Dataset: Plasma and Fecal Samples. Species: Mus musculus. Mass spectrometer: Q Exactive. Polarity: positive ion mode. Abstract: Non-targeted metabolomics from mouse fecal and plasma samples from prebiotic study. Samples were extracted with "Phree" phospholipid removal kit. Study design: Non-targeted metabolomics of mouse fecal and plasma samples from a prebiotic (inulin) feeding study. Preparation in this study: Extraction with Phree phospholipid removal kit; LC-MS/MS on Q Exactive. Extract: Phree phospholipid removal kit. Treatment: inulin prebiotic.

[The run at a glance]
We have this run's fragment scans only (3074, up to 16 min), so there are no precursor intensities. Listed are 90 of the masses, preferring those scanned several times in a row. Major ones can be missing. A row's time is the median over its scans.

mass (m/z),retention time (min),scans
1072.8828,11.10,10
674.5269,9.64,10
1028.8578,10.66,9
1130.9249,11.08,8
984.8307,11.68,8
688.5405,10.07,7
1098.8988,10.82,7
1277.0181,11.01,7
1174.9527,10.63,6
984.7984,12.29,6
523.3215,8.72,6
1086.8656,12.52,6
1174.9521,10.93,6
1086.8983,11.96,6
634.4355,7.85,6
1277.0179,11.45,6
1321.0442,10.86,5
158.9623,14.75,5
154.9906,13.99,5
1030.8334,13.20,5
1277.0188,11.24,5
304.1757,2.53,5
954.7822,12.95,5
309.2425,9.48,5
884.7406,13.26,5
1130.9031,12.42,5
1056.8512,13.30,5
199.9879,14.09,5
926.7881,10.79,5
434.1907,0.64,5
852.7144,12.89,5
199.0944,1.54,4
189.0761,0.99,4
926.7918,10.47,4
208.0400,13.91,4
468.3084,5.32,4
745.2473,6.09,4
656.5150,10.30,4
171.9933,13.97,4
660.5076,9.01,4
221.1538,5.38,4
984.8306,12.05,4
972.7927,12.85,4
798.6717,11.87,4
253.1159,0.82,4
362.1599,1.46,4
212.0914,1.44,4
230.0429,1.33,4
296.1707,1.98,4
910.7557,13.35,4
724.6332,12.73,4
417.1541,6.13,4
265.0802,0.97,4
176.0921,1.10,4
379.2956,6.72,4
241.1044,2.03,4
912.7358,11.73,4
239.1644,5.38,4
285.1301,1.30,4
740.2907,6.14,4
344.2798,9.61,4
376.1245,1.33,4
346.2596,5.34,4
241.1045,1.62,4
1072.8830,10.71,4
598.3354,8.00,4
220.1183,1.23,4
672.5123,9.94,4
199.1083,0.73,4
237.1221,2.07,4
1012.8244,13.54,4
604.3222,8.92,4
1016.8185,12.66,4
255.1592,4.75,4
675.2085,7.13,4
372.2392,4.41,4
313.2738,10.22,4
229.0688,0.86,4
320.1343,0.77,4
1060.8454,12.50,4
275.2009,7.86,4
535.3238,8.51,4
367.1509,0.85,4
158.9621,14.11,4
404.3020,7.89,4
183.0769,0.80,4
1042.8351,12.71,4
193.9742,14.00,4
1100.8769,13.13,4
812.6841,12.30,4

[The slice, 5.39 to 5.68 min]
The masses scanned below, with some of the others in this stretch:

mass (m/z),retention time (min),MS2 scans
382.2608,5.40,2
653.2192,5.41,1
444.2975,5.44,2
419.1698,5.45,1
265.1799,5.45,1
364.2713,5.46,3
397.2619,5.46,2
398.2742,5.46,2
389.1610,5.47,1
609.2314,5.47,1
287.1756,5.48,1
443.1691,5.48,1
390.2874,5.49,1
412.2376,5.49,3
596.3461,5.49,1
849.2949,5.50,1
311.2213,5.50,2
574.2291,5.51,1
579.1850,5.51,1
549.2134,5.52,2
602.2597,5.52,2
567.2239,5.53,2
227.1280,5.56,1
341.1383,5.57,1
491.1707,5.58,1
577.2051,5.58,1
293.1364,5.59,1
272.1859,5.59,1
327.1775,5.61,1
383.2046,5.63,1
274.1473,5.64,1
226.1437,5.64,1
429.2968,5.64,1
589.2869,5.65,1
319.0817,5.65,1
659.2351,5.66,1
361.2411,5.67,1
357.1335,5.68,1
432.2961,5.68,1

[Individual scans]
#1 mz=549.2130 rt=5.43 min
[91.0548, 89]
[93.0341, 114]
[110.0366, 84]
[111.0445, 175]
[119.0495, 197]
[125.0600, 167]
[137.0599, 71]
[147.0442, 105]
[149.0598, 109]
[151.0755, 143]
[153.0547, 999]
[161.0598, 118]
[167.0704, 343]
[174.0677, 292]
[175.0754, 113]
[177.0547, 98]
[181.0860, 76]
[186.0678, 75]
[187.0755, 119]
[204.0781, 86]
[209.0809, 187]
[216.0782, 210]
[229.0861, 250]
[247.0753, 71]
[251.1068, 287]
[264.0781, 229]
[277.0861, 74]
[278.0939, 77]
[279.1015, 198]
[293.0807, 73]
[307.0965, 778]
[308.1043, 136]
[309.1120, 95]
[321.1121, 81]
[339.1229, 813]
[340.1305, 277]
Tentative composition C31H33O9+. (p = 0.74).
Peak formulas, by exact mass:
91.0548 C7H7+
93.0341 C6H5O+
111.0445 C6H7O2+
119.0495 C8H7O+
125.0600 C7H9O2+
137.0599 C8H9O2+
147.0442 C9H7O2+
149.0598 C9H9O2+
151.0755 C9H11O2+
153.0547 C8H9O3+
161.0598 C10H9O2+
167.0704 C9H11O3+
174.0677 C11H10O2+•
175.0754 C11H11O2+
177.0547 C10H9O3+
181.0860 C10H13O3+
187.0755 C12H11O2+
209.0809 C11H13O4+
216.0782 C13H12O3+•
229.0861 C14H13O3+
247.0753 C17H11O2+
251.1068 C17H15O2+
264.0781 C17H12O3+•
277.0861 C18H13O3+
279.1015 C18H15O3+
293.0807 C18H13O4+
307.0965 C19H15O4+
308.1043 C19H16O4+•
309.1120 C19H17O4+
321.1121 C20H17O4+
339.1229 C20H19O5+
340.1305 C20H20O5+•

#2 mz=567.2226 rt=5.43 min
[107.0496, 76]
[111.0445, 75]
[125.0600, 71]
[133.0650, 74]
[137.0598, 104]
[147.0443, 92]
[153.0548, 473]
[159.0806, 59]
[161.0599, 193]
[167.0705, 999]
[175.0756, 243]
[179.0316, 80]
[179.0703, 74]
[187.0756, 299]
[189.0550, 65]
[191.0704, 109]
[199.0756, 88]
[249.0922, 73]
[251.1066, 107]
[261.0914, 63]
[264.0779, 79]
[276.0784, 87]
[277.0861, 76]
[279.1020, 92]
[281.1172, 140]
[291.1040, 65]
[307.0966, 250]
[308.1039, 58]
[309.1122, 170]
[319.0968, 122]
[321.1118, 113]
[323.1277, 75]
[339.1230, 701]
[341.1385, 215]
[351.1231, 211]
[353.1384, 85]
Tentative composition C31H35O10+. (p = 0.77).
Peak formulas, by exact mass:
107.0496 C7H7O+
111.0445 C6H7O2+
125.0600 C7H9O2+
133.0650 C9H9O+
137.0598 C8H9O2+
147.0443 C9H7O2+
153.0548 C8H9O3+
159.0806 C11H11O+
161.0599 C10H9O2+
167.0705 C9H11O3+
175.0756 C11H11O2+
179.0703 C10H11O3+
187.0756 C12H11O2+
189.0550 C11H9O3+
191.0704 C11H11O3+
199.0756 C13H11O2+
249.0922 C17H13O2+
251.1066 C17H15O2+
261.0914 C18H13O2+
277.0861 C18H13O3+
279.1020 C18H15O3+
281.1172 C18H17O3+
307.0966 C19H15O4+
309.1122 C19H17O4+
319.0968 C20H15O4+
321.1118 C20H17O4+
323.1277 C20H19O4+
339.1230 C20H19O5+
341.1385 C20H21O5+
351.1231 C21H19O5+
353.1384 C21H21O5+

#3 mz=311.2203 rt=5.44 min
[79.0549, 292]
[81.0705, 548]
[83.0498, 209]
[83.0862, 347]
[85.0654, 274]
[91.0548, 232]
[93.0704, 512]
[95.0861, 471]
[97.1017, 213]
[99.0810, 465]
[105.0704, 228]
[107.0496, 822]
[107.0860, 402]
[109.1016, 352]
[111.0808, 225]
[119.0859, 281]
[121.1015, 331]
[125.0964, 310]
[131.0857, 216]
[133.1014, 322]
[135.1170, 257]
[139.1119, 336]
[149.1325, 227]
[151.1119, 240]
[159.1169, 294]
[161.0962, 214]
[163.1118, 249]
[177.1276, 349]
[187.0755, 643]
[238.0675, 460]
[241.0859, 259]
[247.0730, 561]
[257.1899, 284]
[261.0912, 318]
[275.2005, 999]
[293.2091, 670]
Composition C18H31O4+; not identified further. A better scan would help confirm this. (p = 0.98).
Peak formulas, by exact mass:
79.0549 C6H7+
81.0705 C6H9+
83.0498 C5H7O+
83.0862 C6H11+
85.0654 C5H9O+
91.0548 C7H7+
93.0704 C7H9+
95.0861 C7H11+
97.1017 C7H13+
99.0810 C6H11O+
105.0704 C8H9+
107.0496 C7H7O+
107.0860 C8H11+
109.1016 C8H13+
111.0808 C7H11O+
119.0859 C9H11+ (loss of C9H20O4)
121.1015 C9H13+ (loss of C9H18O4)
125.0964 C8H13O+ (loss of C10H18O3)
131.0857 C10H11+
133.1014 C10H13+ (loss of C8H18O4)
135.1170 C10H15+ (loss of C8H16O4)
139.1119 C9H15O+ (loss of C9H16O3)
149.1325 C11H17+ (loss of C7H14O4)
151.1119 C10H15O+ (loss of C8H16O3)
159.1169 C12H15+
161.0962 C11H13O+
163.1118 C11H15O+ (loss of C7H16O3)
177.1276 C12H17O+ (loss of C6H14O3)
257.1899 C18H25O+ (loss of 3 H2O)
275.2005 C18H27O2+ (loss of 2 H2O)

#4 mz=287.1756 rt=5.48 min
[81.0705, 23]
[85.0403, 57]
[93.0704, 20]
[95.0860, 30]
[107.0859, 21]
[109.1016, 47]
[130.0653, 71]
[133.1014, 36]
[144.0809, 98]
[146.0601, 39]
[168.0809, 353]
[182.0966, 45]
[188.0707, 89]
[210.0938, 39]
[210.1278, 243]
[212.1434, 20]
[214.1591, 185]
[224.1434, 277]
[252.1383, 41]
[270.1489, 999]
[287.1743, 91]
[M+H]+ of C17H22N2O2, probably CCCCCC1NC(C(=O)O)Cc2c1[nH]c1ccccc21. (p = 0.71).
Peak formulas, by exact mass:
85.0403 C3H5N2O+
109.1016 C8H13+ (loss of C9H10N2O2)
130.0653 C9H8N+ indolylmethyl (quinolinium)
144.0809 C10H10N+ (loss of C7H13NO2)
168.0809 C12H10N+ (loss of C5H13NO2)
182.0966 C13H12N+ (loss of C4H11NO2)
188.0707 C11H10NO2+ (loss of C6H13N)
210.1278 C15H16N+ (loss of C2H7NO2)
214.1591 C15H20N+ (loss of C2H3NO2)
224.1434 C16H18N+ (loss of CH5NO2)
252.1383 C17H18NO+ (loss of H2O + NH3)
270.1489 C17H20NO2+ (loss of NH3)
287.1743 precursor
Structure candidates for C17H22N2O2 [M+H]+, most likely first:
CCCCCC1NC(C(=O)O)Cc2c1[nH]c1ccccc21 (71%)
not listed (29%)

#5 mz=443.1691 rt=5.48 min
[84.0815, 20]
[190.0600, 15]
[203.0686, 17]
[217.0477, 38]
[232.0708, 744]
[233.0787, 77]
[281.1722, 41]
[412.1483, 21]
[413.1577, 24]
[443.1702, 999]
C22H28NaO8+; most likely C22H28O8 as [M+Na]+. No structure assigned. (p = 0.94).
Peak formulas, by exact mass:
217.0477 C10H10NaO4+
232.0708 C11H13NaO4+•
233.0787 C11H14NaO4+
443.1702 precursor
Structure candidates for C22H28O8 [M+Na]+, most likely first:
COc1cc(CC(CO)Oc2c(OC)cc(C=CCO)cc2OC)cc(OC)c1O (18%)
not listed (82%)

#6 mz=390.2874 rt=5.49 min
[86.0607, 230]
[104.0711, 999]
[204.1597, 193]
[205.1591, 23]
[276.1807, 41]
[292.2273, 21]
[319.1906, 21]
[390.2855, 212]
Fragments with one fitting formula: 104.0711 C4H10NO2+, 86.0607 C4H8NO+.

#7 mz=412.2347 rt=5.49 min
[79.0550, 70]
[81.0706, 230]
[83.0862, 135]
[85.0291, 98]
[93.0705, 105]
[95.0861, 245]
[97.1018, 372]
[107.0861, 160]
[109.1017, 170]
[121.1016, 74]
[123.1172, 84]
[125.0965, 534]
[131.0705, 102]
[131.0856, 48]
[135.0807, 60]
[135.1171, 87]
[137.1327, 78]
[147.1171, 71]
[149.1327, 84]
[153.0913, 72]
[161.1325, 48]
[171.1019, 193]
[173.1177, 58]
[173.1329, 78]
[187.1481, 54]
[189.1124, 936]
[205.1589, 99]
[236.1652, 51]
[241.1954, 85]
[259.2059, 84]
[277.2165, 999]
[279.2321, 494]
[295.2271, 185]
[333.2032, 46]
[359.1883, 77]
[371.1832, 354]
Tentative composition C18H38NO7S+. (p = 0.72).
Peak formulas, by exact mass:
79.0550 C6H7+
81.0706 C6H9+
83.0862 C6H11+
85.0291 C4H5O2+
93.0705 C7H9+
95.0861 C7H11+
97.1018 C7H13+
107.0861 C8H11+
109.1017 C8H13+
121.1016 C9H13+
123.1172 C9H15+
125.0965 C8H13O+
131.0705 C6H11O3+
131.0856 C10H11+
135.0807 C9H11O+
135.1171 C10H15+
137.1327 C10H17+
147.1171 C11H15+
149.1327 C11H17+
153.0913 C9H13O2+
161.1325 C12H17+
171.1019 C9H15O3+
173.1177 C9H17O3+
173.1329 C13H17+
187.1481 C14H19+
189.1124 C9H17O4+
205.1589 C14H21O+
359.1883 C18H31O5S+ (loss of 2 H2O + NH3)

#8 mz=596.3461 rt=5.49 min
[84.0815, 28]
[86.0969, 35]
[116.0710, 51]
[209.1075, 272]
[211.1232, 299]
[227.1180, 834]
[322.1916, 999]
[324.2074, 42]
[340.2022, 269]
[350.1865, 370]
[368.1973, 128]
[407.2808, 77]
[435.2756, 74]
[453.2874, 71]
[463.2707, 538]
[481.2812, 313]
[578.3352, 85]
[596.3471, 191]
Fragments with one fitting formula: 116.0710 C5H10NO2+.

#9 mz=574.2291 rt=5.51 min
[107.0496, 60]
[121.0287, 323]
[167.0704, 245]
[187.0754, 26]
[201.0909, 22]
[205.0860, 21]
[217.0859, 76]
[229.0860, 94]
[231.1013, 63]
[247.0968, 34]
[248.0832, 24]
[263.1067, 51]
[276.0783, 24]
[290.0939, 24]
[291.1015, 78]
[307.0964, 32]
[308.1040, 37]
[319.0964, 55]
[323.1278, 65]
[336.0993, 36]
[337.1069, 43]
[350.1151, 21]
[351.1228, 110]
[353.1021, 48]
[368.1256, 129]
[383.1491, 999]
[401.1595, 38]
C29H36NO11+; most likely C29H32O11 as [M+NH4]+. No structure assigned. (p = 0.99).
Peak formulas, by exact mass:
107.0496 C7H7O+
121.0287 C7H5O2+
167.0704 C9H11O3+
217.0859 C13H13O3+
229.0860 C14H13O3+
231.1013 C14H15O3+
263.1067 C18H15O2+
291.1015 C19H15O3+
319.0964 C20H15O4+
323.1278 C20H19O4+
337.1069 C20H17O5+
351.1228 C21H19O5+
353.1021 C20H17O6+
368.1256 C21H20O6+•
383.1491 C22H23O6+ (loss of C7H13NO5)
Structure candidates for C29H32O11 [M+NH4]+, most likely first:
SP(8-8)S, COc1cc(C(O)C2COC(c3cc(OC)c(O)c(OC)c3)C2COC(=O)c2ccc(O)cc2)cc(OC)c1O (25%)
not listed (75%)

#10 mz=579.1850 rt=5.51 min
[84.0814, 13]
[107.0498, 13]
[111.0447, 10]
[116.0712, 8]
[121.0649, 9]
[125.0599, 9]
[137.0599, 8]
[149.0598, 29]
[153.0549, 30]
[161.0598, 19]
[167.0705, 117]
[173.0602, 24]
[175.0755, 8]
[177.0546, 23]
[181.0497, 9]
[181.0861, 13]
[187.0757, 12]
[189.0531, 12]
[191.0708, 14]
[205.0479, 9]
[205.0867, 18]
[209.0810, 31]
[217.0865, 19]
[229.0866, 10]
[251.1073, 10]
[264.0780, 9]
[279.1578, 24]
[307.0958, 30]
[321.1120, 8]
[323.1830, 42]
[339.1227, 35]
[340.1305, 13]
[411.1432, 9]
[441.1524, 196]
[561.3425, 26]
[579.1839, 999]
Appears at about the same time as scan 9, and together they fit one molecule, C29H32O11, as [M+NH4]+ there and [M+Na]+ here. So this ion is probably C29H32NaO11+.
Peak formulas, by exact mass:
107.0498 C7H7O+
111.0447 C6H7O2+
121.0649 C8H9O+
125.0599 C7H9O2+
137.0599 C8H9O2+
149.0598 C9H9O2+
153.0549 C8H9O3+
161.0598 C10H9O2+
167.0705 C9H11O3+
173.0602 C11H9O2+
175.0755 C11H11O2+
177.0546 C10H9O3+
181.0497 C9H9O4+
181.0861 C10H13O3+
187.0757 C12H11O2+
189.0531 C9H10NaO3+
191.0708 C11H11O3+
205.0479 C9H10NaO4+
205.0867 C12H13O3+
209.0810 C11H13O4+
217.0865 C13H13O3+
229.0866 C14H13O3+
251.1073 C17H15O2+
279.1578 C14H24NaO4+
441.1524 C22H26NaO8+ (loss of C7H6O3)
579.1839 precursor

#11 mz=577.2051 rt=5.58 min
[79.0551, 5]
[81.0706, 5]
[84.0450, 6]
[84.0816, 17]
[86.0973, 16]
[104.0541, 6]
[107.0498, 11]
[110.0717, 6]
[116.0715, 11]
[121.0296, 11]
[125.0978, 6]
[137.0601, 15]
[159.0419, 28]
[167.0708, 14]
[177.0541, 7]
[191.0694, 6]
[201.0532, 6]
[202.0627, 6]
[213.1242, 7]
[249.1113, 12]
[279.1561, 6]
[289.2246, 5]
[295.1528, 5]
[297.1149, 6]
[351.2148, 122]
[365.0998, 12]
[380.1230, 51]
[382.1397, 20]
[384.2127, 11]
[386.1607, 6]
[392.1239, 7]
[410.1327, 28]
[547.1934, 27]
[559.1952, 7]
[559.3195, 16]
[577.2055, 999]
Fragments with one fitting formula: 116.0715 C5H10NO2+, 107.0498 C7H7O+, 86.0973 C5H12N+, 84.0816 C5H10N+.

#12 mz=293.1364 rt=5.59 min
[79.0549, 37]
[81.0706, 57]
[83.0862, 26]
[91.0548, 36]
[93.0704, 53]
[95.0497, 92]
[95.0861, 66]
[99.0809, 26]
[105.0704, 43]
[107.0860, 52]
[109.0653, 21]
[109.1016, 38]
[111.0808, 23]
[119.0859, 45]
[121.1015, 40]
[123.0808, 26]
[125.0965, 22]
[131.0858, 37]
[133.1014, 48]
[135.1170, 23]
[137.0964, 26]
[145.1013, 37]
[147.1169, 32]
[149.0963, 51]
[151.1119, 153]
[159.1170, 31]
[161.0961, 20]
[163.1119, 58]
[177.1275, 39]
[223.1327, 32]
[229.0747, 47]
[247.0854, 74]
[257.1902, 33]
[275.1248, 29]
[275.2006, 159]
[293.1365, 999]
Tentative composition C14H22NaO5+. This spectrum alone may not be enough to confirm it. (p = 0.57).
Peak formulas, by exact mass:
79.0549 C6H7+
81.0706 C6H9+
83.0862 C6H11+
91.0548 C7H7+
93.0704 C7H9+
95.0497 C6H7O+ (loss of C8H15NaO4)
95.0861 C7H11+ (loss of C7H11NaO5)
99.0809 C6H11O+ (loss of C8H11NaO4)
105.0704 C8H9+ (loss of C6H13NaO5)
107.0860 C8H11+ (loss of C6H11NaO5)
109.0653 C7H9O+ (loss of C7H13NaO4)
109.1016 C8H13+ (loss of C6H9NaO5)
111.0808 C7H11O+ (loss of C7H11NaO4)
119.0859 C9H11+ (loss of C5H11NaO5)
121.1015 C9H13+ (loss of C5H9NaO5)
123.0808 C8H11O+ (loss of C6H11NaO4)
125.0965 C8H13O+ (loss of C6H9NaO4)
131.0858 C10H11+
133.1014 C10H13+ (loss of C4H9NaO5)
135.1170 C10H15+ (loss of C4H7NaO5)
137.0964 C9H13O+ (loss of C5H9NaO4)
145.1013 C11H13+
147.1169 C11H15+ (loss of C3H7NaO5)
149.0963 C10H13O+ (loss of C4H9NaO4)
151.1119 C10H15O+ (loss of C4H7NaO4)
159.1170 C12H15+
161.0961 C11H13O+
163.1119 C11H15O+ (loss of C3H7NaO4)
177.1275 C12H17O+ (loss of C2H5NaO4)
223.1327 C13H19O3+ (loss of CH3NaO2)
275.1248 C14H20NaO4+ (loss of H2O)
293.1365 precursor

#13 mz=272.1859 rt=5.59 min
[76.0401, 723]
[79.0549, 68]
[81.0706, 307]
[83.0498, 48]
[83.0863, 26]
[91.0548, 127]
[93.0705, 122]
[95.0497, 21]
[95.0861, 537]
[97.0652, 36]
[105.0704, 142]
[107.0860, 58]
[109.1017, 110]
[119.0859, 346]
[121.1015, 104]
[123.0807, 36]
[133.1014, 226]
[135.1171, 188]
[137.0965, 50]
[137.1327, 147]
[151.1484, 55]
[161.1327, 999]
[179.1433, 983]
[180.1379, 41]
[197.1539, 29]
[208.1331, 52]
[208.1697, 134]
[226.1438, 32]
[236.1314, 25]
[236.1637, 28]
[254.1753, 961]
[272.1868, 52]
A weak lead: FA 12:1;O amide of glycine, C14H25NO4, [M+H]+. (p = 0.66).
Peak formulas, by exact mass:
76.0401 C2H6NO2+ (loss of C12H20O2)
79.0549 C6H7+ (loss of C8H19NO4)
81.0706 C6H9+ (loss of C8H17NO4)
83.0498 C5H7O+ (loss of C9H19NO3)
91.0548 C7H7+
93.0705 C7H9+ (loss of C7H17NO4)
95.0861 C7H11+ (loss of C7H15NO4)
105.0704 C8H9+
107.0860 C8H11+ (loss of C6H15NO4)
109.1017 C8H13+ (loss of C6H13NO4)
119.0859 C9H11+
121.1015 C9H13+ (loss of C5H13NO4)
133.1014 C10H13+
135.1171 C10H15+ (loss of C4H11NO4)
137.0965 C9H13O+ (loss of C5H13NO3)
137.1327 C10H17+ (loss of C4H9NO4)
151.1484 C11H19+ (loss of C3H7NO4)
161.1327 C12H17+
179.1433 C12H19O+ (loss of C2H7NO3)
180.1379 C11H18NO+ (loss of C3H8O3)
208.1331 C12H18NO2+
208.1697 C13H22NO+ (loss of CH2O2 + H2O)
254.1753 C14H24NO3+ (loss of H2O)
272.1868 precursor

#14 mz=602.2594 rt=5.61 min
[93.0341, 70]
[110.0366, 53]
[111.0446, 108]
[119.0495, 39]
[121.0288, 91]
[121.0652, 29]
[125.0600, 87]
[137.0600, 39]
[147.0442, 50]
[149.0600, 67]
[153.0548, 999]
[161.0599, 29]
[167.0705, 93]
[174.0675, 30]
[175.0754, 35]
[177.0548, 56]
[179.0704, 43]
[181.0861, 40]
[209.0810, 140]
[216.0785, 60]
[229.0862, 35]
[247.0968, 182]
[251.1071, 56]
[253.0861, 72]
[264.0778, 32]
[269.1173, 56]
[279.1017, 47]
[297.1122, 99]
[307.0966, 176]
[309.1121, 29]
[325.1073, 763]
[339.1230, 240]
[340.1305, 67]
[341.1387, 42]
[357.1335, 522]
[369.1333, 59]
C31H40NO11+; most likely C31H36O11 as [M+NH4]+. No structure assigned. (p = 0.99).
Peak formulas, by exact mass:
93.0341 C6H5O+
111.0446 C6H7O2+
121.0288 C7H5O2+
125.0600 C7H9O2+
147.0442 C9H7O2+
149.0600 C9H9O2+
153.0548 C8H9O3+
167.0705 C9H11O3+
177.0548 C10H9O3+
179.0704 C10H11O3+
181.0861 C10H13O3+
209.0810 C11H13O4+
247.0968 C14H15O4+
251.1071 C17H15O2+
253.0861 C16H13O3+
269.1173 C17H17O3+
279.1017 C18H15O3+
297.1122 C18H17O4+
307.0966 C19H15O4+
325.1073 C19H17O5+
339.1230 C20H19O5+
341.1387 C20H21O5+
357.1335 C20H21O6+
369.1333 C21H21O6+
Structure candidates for C31H36O11 [M+NH4]+, most likely first:
buddlenol B, COc1cc(C(O)C(CO)Oc2c(OC)cc(C3Oc4c(OC)cc(C=CCO)cc4C3CO)cc2OC)ccc1O (19%)
COC1=CC2(C=C(OC)C1=O)C(CO)C(c1ccc(O)c(OC)c1)OC2C(CO)Oc1ccc(C=CCO)cc1OC (4%)
Hedyotol C, COc1cc(C(O)C(CO)Oc2c(OC)cc(C3OCC4C(c5ccc(O)c(OC)c5)OCC34)cc2OC)ccc1O (4%)
not listed (73%)

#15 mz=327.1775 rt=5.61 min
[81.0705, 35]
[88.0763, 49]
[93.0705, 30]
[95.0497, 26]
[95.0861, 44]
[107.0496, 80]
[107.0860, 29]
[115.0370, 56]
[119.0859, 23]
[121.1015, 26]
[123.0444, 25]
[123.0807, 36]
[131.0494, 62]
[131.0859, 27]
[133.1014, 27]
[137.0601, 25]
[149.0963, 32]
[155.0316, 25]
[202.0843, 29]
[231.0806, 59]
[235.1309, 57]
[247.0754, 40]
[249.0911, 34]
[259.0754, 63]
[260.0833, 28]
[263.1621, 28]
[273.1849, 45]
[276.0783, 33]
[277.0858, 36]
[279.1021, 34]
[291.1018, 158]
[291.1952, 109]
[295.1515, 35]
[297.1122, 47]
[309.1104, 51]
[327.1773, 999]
Losses from the precursor: CH4O to 295.1515, CH2O2 + H2O to 263.1621. Fragments with one fitting formula: 133.1014 C10H13+, 131.0859 C10H11+, 123.0807 C8H11O+, 123.0444 C7H7O2+, 121.1015 C9H13+, 119.0859 C9H11+, 107.0860 C8H11+, 107.0496 C7H7O+, 95.0861 C7H11+, 95.0497 C6H7O+, 93.0705 C7H9+, 88.0763 C4H10NO+, 81.0705 C6H9+.

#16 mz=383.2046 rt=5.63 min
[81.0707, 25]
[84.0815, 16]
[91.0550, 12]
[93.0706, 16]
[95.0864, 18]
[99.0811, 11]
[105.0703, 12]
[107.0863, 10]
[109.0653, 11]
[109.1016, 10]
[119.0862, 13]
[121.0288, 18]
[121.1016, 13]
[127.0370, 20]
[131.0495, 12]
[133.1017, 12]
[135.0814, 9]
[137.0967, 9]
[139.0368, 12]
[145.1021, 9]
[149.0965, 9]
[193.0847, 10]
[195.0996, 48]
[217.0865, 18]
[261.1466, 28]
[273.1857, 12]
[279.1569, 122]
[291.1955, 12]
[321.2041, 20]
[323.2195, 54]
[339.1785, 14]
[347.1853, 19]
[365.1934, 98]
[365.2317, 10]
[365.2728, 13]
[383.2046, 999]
Losses from the precursor: H2O to 365.1934, 2 H2O to 347.1853. Fragments with one fitting formula: 149.0965 C10H13O+, 145.1021 C11H13+, 137.0967 C9H13O+, 135.0814 C9H11O+, 133.1017 C10H13+, 121.1016 C9H13+, 119.0862 C9H11+, 109.1016 C8H13+, 109.0653 C7H9O+, 107.0863 C8H11+, 105.0703 C8H9+, 99.0811 C6H11O+, 95.0864 C7H11+, 93.0706 C7H9+, 91.0550 C7H7+, 84.0815 C5H10N+, 81.0707 C6H9+.

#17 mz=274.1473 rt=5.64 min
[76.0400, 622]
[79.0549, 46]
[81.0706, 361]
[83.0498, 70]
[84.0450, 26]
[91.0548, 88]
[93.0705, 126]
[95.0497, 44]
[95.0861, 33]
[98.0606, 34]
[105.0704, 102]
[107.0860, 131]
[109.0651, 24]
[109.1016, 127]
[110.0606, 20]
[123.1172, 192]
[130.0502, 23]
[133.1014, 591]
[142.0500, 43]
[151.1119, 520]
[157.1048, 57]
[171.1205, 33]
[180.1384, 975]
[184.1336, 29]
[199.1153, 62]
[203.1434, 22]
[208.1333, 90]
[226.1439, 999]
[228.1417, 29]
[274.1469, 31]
C13H24NO3S+; most likely C13H23NO3S as [M+H]+. No structure assigned. (p = 0.76).
Peak formulas, by exact mass:
76.0400 C2H6NO2+ (loss of C11H18OS)
79.0549 C6H7+ (loss of C7H17NO3S)
81.0706 C6H9+ (loss of C7H15NO3S)
83.0498 C5H7O+ (loss of C8H17NO2S)
91.0548 C7H7+
93.0705 C7H9+ (loss of C6H15NO3S)
95.0497 C6H7O+ (loss of C7H17NO2S)
105.0704 C8H9+
107.0860 C8H11+ (loss of C5H13NO3S)
109.1016 C8H13+ (loss of C5H11NO3S)
123.1172 C9H15+ (loss of C4H9NO3S)
133.1014 C10H13+
142.0500 C6H8NO3+ (loss of C7H16S)
151.1119 C10H15O+ (loss of C3H9NO2S)
157.1048 C9H17S+ (loss of C4H7NO3)
180.1384 C11H18NO+ (loss of C2H6O2S)
199.1153 C11H19OS+ (loss of C2H5NO2)
208.1333 C12H18NO2+
226.1439 C12H20NO3+ (loss of CH4S)
274.1469 precursor
Structure candidates for C13H23NO3S [M+H]+, most likely first:
CSCCCCCCCC=CC(=O)NCC(=O)O (in silico) (15%)
not listed (85%)

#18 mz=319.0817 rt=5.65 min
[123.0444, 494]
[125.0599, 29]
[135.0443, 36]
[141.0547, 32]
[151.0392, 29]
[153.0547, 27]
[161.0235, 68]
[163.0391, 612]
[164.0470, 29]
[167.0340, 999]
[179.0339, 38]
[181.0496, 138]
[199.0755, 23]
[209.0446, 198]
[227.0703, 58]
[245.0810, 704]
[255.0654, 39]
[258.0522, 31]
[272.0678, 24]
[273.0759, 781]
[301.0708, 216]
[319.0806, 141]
Tentatively COc1cc(O)c2c(c1)OC(c1ccc(O)c(O)c1)C(O)C2=O (C16H14O7, [M+H]+). (p = 0.57). Class: Flavonoids.
Peak formulas, by exact mass:
123.0444 C7H7O2+ (loss of C9H8O5)
161.0235 C9H5O3+ (loss of C7H10O4)
163.0391 C9H7O3+ (loss of C7H8O4)
167.0340 C8H7O4+ (loss of C8H8O3)
181.0496 C9H9O4+ (loss of C7H6O3)
209.0446 C10H9O5+ (loss of C6H6O2)
227.0703 C14H11O3+ (loss of C2H4O4)
245.0810 C14H13O4+ (loss of C2H2O3)
273.0759 C15H13O5+ (loss of CH2O2)
301.0708 C16H13O6+ (loss of H2O)
319.0806 precursor
Structure candidates for C16H14O7 [M+H]+, most likely first:
COc1cc(O)c2c(c1)OC(c1ccc(O)c(O)c1)C(O)C2=O (57%)
Cc1c(O)cc2c(c1O)C(=O)C(O)C(c1ccc(O)c(O)c1)O2 (11%)
Cc1c(O)cc(O)c2c1OC(c1ccc(O)c(O)c1)C(O)C2=O (5%)
not listed (27%)

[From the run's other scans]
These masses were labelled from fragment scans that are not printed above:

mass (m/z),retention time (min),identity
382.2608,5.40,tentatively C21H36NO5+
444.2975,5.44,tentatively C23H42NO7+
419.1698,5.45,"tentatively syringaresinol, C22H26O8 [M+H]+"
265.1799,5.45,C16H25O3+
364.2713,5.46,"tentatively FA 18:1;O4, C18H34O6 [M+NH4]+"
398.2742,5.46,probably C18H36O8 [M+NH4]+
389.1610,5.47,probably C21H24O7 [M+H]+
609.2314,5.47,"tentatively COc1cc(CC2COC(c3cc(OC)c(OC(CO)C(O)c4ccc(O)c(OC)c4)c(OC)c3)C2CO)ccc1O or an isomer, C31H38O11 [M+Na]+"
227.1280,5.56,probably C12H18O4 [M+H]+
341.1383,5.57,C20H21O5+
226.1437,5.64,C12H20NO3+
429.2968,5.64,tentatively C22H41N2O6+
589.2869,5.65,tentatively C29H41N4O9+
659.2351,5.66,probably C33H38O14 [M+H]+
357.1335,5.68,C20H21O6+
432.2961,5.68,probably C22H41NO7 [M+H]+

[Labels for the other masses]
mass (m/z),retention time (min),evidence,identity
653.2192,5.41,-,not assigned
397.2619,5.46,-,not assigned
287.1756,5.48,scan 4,"likely CCCCCC1NC(C(=O)O)Cc2c1[nH]c1ccccc21, C17H22N2O2 [M+H]+"
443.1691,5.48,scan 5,probably C22H28O8 [M+Na]+
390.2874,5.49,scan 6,not assigned
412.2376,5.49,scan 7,tentatively C18H38NO7S+
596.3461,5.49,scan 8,not assigned
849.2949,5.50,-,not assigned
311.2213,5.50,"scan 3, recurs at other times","probably C18H31O4+ (perhaps background, or a peak's tail)"
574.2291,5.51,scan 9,probably C29H32O11 [M+NH4]+
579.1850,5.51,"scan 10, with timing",probably [M+Na]+ of the molecule that gives 574.2291 (C29H32O11)
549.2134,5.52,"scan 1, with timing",probably [M+H-2H2O]+ of the molecule that gives 602.2597 (C31H36O11)
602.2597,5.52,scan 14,probably C31H36O11 [M+NH4]+
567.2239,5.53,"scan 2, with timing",probably [M+H-H2O]+ of the molecule that gives 602.2597 (C31H36O11)
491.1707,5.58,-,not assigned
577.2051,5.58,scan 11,not assigned
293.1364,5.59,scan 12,tentatively C14H22NaO5+
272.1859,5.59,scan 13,"tentatively FA 12:1;O amide of glycine, C14H25NO4 [M+H]+"
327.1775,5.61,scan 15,not assigned
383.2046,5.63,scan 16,not assigned
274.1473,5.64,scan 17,probably C13H23NO3S [M+H]+
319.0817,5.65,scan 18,"tentatively COc1cc(O)c2c(c1)OC(c1ccc(O)c(O)c1)C(O)C2=O, C16H14O7 [M+H]+"
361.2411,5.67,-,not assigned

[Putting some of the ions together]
- At 5.51 min, 2 masses probably come from one molecule, C29H32O11: 574.2291 [M+NH4]+ and 579.1850 [M+Na]+.
- At 5.52 min, 3 masses probably come from one molecule, C31H36O11: 602.2597 [M+NH4]+, 567.2239 [M+H-H2O]+ and 549.2134 [M+H-2H2O]+.